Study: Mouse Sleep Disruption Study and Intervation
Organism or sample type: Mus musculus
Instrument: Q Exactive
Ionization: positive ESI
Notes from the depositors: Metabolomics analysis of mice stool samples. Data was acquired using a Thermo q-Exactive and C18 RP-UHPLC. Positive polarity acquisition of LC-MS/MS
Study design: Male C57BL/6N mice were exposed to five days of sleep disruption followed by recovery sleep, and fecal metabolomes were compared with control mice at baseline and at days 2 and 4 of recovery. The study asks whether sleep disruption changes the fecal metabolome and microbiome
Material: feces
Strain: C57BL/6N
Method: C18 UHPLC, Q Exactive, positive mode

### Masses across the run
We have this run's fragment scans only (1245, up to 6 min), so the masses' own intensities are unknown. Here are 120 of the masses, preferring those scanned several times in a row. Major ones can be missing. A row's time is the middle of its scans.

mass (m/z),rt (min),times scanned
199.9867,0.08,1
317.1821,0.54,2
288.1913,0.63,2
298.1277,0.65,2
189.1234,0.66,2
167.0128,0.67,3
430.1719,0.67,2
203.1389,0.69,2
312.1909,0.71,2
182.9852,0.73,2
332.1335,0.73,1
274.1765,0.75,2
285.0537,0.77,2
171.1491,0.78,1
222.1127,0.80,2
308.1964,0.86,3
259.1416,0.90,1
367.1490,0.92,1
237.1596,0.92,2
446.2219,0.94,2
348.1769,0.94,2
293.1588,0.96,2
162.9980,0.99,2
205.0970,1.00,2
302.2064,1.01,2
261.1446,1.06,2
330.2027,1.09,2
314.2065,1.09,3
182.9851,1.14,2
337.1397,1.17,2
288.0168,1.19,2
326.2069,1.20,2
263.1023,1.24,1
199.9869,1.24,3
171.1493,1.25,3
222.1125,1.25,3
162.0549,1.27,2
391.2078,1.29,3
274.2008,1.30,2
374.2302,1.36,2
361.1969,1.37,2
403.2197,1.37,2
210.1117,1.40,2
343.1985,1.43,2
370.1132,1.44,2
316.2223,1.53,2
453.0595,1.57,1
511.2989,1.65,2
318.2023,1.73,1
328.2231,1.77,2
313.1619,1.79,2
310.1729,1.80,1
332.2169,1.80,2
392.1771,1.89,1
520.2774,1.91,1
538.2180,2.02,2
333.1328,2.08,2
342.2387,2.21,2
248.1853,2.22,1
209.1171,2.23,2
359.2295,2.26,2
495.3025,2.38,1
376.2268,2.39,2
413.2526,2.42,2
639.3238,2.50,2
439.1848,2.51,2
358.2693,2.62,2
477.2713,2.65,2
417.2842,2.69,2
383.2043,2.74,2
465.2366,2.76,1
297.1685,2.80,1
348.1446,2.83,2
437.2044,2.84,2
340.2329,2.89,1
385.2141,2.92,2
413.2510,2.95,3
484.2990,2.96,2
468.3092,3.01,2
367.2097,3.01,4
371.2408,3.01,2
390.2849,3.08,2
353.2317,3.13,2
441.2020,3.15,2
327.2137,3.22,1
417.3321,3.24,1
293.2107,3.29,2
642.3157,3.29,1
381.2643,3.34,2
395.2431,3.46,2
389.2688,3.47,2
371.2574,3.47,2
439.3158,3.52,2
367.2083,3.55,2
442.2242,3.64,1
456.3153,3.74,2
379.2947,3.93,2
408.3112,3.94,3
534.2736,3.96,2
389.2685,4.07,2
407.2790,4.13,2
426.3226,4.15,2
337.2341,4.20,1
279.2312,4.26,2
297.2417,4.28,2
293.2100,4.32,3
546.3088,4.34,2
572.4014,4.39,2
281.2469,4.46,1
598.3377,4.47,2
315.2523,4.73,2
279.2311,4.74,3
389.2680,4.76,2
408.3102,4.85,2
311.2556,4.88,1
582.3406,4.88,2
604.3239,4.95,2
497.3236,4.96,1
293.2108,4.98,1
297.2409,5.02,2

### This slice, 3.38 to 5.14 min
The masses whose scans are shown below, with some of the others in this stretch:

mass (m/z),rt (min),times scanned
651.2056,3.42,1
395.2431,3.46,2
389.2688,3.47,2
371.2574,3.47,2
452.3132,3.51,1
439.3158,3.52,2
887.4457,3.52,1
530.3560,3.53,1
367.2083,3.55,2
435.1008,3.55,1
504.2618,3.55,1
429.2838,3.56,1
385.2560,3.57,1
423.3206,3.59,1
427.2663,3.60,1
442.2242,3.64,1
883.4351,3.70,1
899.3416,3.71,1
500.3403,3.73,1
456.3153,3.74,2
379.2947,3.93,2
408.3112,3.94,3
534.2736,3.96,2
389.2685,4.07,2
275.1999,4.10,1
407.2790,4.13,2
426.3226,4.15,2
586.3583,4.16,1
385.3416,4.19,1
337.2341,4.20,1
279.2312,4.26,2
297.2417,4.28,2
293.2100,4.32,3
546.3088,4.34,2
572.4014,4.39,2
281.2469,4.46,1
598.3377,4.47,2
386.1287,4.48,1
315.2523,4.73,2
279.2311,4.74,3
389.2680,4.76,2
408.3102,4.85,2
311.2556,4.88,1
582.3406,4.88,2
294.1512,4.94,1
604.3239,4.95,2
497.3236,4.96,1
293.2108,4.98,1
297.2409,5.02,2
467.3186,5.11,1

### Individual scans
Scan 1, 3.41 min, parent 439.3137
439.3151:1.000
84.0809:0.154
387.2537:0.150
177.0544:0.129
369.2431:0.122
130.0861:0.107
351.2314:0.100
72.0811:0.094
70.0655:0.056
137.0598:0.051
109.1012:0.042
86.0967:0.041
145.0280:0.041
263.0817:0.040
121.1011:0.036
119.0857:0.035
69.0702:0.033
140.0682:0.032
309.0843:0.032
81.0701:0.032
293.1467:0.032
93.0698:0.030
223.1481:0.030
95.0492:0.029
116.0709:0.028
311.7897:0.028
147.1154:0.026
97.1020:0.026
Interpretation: Fragments with one fitting formula: 121.1011 C9H13+, 119.0857 C9H11+, 116.0709 C5H10NO2+, 109.1012 C8H13+, 97.1020 C7H13+, 93.0698 C7H9+, 86.0967 C5H12N+, 84.0809 C5H10N+, 81.0701 C6H9+, 72.0811 C4H10N+, 70.0655 C4H8N+, 69.0702 C5H9+. Formula: undetermined. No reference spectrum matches.

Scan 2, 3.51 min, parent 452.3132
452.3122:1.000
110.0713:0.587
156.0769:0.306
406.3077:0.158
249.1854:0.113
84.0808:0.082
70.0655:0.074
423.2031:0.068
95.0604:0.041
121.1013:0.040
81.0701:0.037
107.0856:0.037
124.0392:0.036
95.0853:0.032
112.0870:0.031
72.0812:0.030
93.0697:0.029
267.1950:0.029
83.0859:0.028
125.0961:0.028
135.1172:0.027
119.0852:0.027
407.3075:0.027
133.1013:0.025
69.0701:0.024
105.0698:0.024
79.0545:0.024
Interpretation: Ion C24H42N3O5+, likely [M+H]+ of C24H41N3O5; structure open.
Structure candidates for C24H41N3O5 [M+H]+, most likely first:
O=C(O)CCCCCCCCCCCCCCCCC(=O)NC(Cc1cnc[nH]1)C(=O)O (in silico) (0.12)
O=C(CCCCCCCC1OC1CCCCCCCCO)NC(Cc1cnc[nH]1)C(=O)O (in silico) (0.04)
not listed (0.84)
Peaks:
452.3122 = precursor
406.3077 = C23H40N3O3+ loss of CH2O2
267.1950 = C16H27O3+
249.1854 = C16H25O2+
156.0769 = C6H10N3O2+
135.1172 = C10H15+
133.1013 = C10H13+
125.0961 = C8H13O+
124.0392 = C6H6NO2+
121.1013 = C9H13+
119.0852 = C9H11+
112.0870 = C5H10N3+
110.0713 = C5H8N3+
107.0856 = C8H11+
105.0698 = C8H9+
95.0853 = C7H11+
95.0604 = C5H7N2+
93.0697 = C7H9+
84.0808 = C5H10N+
83.0859 = C6H11+
81.0701 = C6H9+
79.0545 = C6H7+
72.0812 = C4H10N+
70.0655 = C4H8N+
69.0701 = C5H9+

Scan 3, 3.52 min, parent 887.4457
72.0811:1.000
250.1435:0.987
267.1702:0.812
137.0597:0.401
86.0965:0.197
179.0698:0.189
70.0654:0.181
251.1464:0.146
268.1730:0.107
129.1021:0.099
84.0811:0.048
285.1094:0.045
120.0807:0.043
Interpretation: Fragments with one fitting formula: 86.0965 C5H12N+, 72.0811 C4H10N+, 70.0654 C4H8N+. Formula: undetermined. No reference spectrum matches.

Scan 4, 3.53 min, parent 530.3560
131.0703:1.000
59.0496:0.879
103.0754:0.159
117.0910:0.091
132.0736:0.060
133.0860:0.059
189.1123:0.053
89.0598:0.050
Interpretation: Tentative composition C24H52NO11+.
Peaks:
189.1123 = C9H17O4+
133.0860 = C6H13O3+
131.0703 = C6H11O3+
117.0910 = C6H13O2+
103.0754 = C5H11O2+
89.0598 = C4H9O2+
59.0496 = C3H7O+

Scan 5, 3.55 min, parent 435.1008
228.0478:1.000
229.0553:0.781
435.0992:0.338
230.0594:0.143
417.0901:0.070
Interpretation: Tentative formulas, best first: C23H19N2O5S+ 0.19; C19H19N2O10+ 0.13; C17H20N2NaO10+ 0.10. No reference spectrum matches.

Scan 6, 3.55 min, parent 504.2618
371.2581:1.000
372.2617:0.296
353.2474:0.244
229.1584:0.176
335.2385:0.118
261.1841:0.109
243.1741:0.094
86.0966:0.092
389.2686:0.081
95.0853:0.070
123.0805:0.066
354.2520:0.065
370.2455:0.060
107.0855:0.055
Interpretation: Ion formula C24H42NO8S+; adduct and structure open.

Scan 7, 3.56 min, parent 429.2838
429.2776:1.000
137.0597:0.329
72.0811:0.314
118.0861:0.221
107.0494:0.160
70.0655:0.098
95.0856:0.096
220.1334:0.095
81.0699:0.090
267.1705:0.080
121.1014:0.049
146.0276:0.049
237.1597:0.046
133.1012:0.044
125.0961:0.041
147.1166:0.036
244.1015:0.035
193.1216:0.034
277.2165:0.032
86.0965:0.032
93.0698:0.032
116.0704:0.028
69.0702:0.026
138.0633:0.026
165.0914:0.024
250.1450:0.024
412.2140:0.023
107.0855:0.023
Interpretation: Fragments with one fitting formula: 147.1166 C11H15+, 133.1012 C10H13+, 121.1014 C9H13+, 118.0861 C5H12NO2+, 116.0704 C5H10NO2+, 107.0855 C8H11+, 107.0494 C7H7O+, 95.0856 C7H11+, 93.0698 C7H9+, 86.0965 C5H12N+, 81.0699 C6H9+, 72.0811 C4H10N+, 70.0655 C4H8N+, 69.0702 C5H9+. Formula: undetermined. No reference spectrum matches.

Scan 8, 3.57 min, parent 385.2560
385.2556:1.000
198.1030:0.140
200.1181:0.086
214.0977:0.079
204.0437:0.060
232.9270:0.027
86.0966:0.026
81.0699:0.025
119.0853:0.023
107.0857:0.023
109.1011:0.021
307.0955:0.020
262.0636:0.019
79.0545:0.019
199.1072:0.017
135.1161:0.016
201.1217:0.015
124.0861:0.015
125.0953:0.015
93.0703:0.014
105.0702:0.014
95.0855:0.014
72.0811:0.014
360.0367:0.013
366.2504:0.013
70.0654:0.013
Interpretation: Fragments with one fitting formula: 135.1161 C10H15+, 119.0853 C9H11+, 109.1011 C8H13+, 107.0857 C8H11+, 105.0702 C8H9+, 95.0855 C7H11+, 93.0703 C7H9+, 86.0966 C5H12N+, 81.0699 C6H9+, 79.0545 C6H7+, 72.0811 C4H10N+, 70.0654 C4H8N+. Formula: undetermined. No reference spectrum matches.

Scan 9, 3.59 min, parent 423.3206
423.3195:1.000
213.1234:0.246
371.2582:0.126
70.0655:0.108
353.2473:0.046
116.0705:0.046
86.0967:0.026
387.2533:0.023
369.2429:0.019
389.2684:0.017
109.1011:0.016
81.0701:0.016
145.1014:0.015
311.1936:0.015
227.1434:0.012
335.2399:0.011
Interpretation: Tentative composition C24H43N2O4+. This ion alone may not settle the call.
Peaks:
423.3195 = precursor
227.1434 = C16H19O+
213.1234 = C10H17N2O3+
145.1014 = C11H13+
116.0705 = C5H10NO2+
109.1011 = C8H13+
86.0967 = C5H12N+
81.0701 = C6H9+
70.0655 = C4H8N+

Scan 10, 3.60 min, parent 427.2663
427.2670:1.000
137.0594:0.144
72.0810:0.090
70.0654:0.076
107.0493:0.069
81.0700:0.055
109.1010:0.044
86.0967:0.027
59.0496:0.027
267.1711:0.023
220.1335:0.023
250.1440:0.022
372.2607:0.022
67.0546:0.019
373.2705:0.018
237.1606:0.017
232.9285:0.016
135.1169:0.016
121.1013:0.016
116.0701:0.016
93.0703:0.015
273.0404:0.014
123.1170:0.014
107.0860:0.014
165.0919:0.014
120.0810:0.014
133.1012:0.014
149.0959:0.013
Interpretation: Fragments with one fitting formula: 165.0919 C10H13O2+, 135.1169 C10H15+, 133.1012 C10H13+, 123.1170 C9H15+, 121.1013 C9H13+, 120.0810 C8H10N+, 116.0701 C5H10NO2+, 109.1010 C8H13+, 107.0860 C8H11+, 93.0703 C7H9+, 86.0967 C5H12N+, 81.0700 C6H9+, 72.0810 C4H10N+, 70.0654 C4H8N+, 67.0546 C5H7+, 59.0496 C3H7O+. Formula: undetermined. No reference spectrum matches.

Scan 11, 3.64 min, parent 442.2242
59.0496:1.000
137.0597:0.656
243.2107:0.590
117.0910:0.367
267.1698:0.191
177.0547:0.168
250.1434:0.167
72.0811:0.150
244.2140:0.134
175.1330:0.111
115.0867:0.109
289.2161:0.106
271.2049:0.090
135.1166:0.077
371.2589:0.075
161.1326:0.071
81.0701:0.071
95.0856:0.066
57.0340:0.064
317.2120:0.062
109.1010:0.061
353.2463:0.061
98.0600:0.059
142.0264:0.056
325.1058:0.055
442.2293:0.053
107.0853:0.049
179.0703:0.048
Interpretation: Tentative composition C22H36NO6S+.
Peaks:
442.2293 = precursor
317.2120 = C20H29O3+
289.2161 = C19H29O2+
271.2049 = C19H27O+
250.1434 = C14H20NO3+
243.2107 = C18H27+
179.0703 = C10H11O3+
177.0547 = C10H9O3+
175.1330 = C9H19O3+
161.1326 = C12H17+
137.0597 = C8H9O2+
135.1166 = C10H15+
117.0910 = C6H13O2+
109.1010 = C8H13+
107.0853 = C8H11+
98.0600 = C5H8NO+
95.0856 = C7H11+
81.0701 = C6H9+
72.0811 = C4H10N+
59.0496 = C3H7O+
57.0340 = C3H5O+

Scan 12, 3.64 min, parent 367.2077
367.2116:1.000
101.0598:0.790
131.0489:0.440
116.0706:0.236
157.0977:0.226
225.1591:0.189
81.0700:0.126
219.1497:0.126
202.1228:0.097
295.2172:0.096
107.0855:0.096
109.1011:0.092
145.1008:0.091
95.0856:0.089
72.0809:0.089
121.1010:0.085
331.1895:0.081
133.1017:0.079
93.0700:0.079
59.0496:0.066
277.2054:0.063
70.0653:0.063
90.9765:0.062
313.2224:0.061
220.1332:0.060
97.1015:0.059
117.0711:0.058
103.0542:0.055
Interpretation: A weak lead: FA 18:2;O4, C18H32O6, [M+Na]+. This ion alone may not settle the call.
Peaks:
367.2116 = precursor
145.1008 = C11H13+
133.1017 = C10H13+
131.0489 = C9H7O+
121.1010 = C9H13+
109.1011 = C8H13+
107.0855 = C8H11+
103.0542 = C8H7+
101.0598 = C5H9O2+
97.1015 = C7H13+
95.0856 = C7H11+
93.0700 = C7H9+
81.0700 = C6H9+
59.0496 = C3H7O+

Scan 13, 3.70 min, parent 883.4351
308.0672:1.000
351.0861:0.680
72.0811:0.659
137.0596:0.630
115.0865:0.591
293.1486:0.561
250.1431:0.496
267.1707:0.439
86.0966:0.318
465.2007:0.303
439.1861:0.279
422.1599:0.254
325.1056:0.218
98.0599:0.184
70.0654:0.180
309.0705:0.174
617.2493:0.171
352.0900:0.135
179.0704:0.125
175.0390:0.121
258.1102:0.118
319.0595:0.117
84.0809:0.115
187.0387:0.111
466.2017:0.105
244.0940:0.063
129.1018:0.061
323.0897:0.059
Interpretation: Fragments with one fitting formula: 115.0865 C5H11N2O+, 86.0966 C5H12N+, 84.0809 C5H10N+, 72.0811 C4H10N+, 70.0654 C4H8N+. Formula: undetermined. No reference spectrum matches.

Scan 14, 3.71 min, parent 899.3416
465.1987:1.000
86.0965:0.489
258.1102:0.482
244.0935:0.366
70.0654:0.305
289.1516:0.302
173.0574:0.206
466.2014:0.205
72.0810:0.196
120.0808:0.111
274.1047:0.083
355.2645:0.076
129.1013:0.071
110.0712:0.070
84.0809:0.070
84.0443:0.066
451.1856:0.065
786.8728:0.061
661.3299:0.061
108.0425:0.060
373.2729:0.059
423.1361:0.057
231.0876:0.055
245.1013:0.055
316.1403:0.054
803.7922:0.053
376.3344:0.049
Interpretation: Fragments with one fitting formula: 120.0808 C8H10N+, 86.0965 C5H12N+, 84.0809 C5H10N+, 84.0443 C4H6NO+, 72.0810 C4H10N+, 70.0654 C4H8N+. Formula: undetermined. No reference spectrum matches.

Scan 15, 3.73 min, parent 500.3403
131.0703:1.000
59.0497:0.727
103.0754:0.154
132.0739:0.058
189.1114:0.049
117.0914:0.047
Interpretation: Tentative composition C23H50NO10+. A better scan would help confirm this.
Peaks:
189.1114 = C9H17O4+
131.0703 = C6H11O3+
117.0914 = C6H13O2+
103.0754 = C5H11O2+
59.0497 = C3H7O+

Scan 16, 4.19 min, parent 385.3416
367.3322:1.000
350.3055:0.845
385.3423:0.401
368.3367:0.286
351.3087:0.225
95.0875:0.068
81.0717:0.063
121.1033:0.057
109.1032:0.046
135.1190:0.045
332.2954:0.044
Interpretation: Tentative composition C22H45N2O3+. This ion alone may not settle the call.
Peaks:
385.3423 = precursor
367.3322 = C22H43N2O2+ loss of H2O
350.3055 = C22H40NO2+ loss of H2O + NH3
332.2954 = C22H38NO+ loss of 2 H2O + NH3

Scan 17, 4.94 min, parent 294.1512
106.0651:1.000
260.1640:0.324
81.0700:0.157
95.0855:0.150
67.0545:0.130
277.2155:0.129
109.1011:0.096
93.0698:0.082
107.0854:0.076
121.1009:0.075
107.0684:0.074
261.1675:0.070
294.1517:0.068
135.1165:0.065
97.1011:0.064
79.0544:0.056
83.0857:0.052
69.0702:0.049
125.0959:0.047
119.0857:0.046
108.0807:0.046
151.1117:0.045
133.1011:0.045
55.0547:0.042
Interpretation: Tentative composition C16H24NO2S+.
Peaks:
294.1517 = precursor
260.1640 = C16H22NO2+ loss of H2S
151.1117 = C10H15O+
135.1165 = C10H15+
133.1011 = C10H13+
125.0959 = C8H13O+
121.1009 = C9H13+
119.0857 = C9H11+
109.1011 = C8H13+
108.0807 = C7H10N+
107.0854 = C8H11+
106.0651 = C7H8N+
97.1011 = C7H13+
95.0855 = C7H11+
93.0698 = C7H9+
83.0857 = C6H11+
81.0700 = C6H9+
79.0544 = C6H7+
69.0702 = C5H9+
67.0545 = C5H7+
55.0547 = C4H7+

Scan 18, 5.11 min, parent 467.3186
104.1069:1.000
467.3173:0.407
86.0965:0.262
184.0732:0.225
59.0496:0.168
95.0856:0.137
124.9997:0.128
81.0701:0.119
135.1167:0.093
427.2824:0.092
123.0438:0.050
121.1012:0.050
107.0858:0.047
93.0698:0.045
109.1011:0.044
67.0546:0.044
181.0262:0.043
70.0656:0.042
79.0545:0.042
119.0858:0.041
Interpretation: Fragments with one fitting formula: 135.1167 C10H15+, 104.1069 C5H14NO+, 95.0856 C7H11+, 86.0965 C5H12N+, 81.0701 C6H9+, 59.0496 C3H7O+. Formula: undetermined. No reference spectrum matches.

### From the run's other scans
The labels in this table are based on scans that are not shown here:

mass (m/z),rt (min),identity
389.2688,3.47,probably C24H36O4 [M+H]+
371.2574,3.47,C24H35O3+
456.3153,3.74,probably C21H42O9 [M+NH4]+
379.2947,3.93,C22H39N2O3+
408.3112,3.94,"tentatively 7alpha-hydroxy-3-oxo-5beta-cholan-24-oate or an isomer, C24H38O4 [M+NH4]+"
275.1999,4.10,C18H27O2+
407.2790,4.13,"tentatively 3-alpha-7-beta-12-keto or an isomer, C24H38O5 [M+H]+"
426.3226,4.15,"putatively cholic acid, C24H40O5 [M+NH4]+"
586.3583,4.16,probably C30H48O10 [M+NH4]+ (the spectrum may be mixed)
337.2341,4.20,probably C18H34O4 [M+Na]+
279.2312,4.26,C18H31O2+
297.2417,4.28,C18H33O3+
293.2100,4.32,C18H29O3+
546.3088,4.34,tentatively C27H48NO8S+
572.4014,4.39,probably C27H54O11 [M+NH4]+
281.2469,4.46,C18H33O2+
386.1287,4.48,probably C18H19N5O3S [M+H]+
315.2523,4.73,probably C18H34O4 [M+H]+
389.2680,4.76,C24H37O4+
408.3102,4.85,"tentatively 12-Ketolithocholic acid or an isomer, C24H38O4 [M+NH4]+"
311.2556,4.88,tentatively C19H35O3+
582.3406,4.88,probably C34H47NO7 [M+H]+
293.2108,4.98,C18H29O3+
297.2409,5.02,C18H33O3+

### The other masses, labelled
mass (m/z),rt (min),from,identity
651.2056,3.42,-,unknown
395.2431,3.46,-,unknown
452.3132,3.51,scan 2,probably C24H41N3O5 [M+H]+
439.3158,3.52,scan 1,unknown
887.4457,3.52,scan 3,unknown
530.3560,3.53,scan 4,"tentatively C24H52NO11+, in a PEG-type series, so probably a contaminant"
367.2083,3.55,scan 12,"tentatively FA 18:2;O4, C18H32O6 [M+Na]+"
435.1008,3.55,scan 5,unknown
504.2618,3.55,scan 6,probably C24H42NO8S+
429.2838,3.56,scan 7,unknown
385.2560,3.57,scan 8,unknown
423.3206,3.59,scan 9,tentatively C24H43N2O4+
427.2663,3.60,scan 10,unknown
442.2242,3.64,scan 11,tentatively C22H36NO6S+
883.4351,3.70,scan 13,unknown
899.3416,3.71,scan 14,unknown
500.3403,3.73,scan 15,tentatively C23H50NO10+
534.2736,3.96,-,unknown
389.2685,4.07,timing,probably [M+H-H2O]+ of the molecule that gives 407.2790 (tentatively 3-alpha-7-beta-12-keto or an isomer)
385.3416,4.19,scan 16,tentatively C22H45N2O3+
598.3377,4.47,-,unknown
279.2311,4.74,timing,probably [M+H-2H2O]+ of the molecule that gives 315.2523 (C18H34O4)
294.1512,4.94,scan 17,tentatively C16H24NO2S+
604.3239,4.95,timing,probably [M+Na]+ of the molecule that gives 582.3406 (C34H47NO7)
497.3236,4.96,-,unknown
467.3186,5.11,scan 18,unknown

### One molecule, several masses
- At 4.13 min, 2 masses probably come from one molecule, tentatively 3-alpha-7-beta-12-keto or an isomer (C24H38O5): 407.2790 [M+H]+ and 389.2685 [M+H-H2O]+.
- At 4.73 min, 2 masses probably come from one molecule, C18H34O4: 315.2523 [M+H]+ and 279.2311 [M+H-2H2O]+.
- At 4.88 min, 2 masses probably come from one molecule, C34H47NO7: 582.3406 [M+H]+ and 604.3239 [M+Na]+.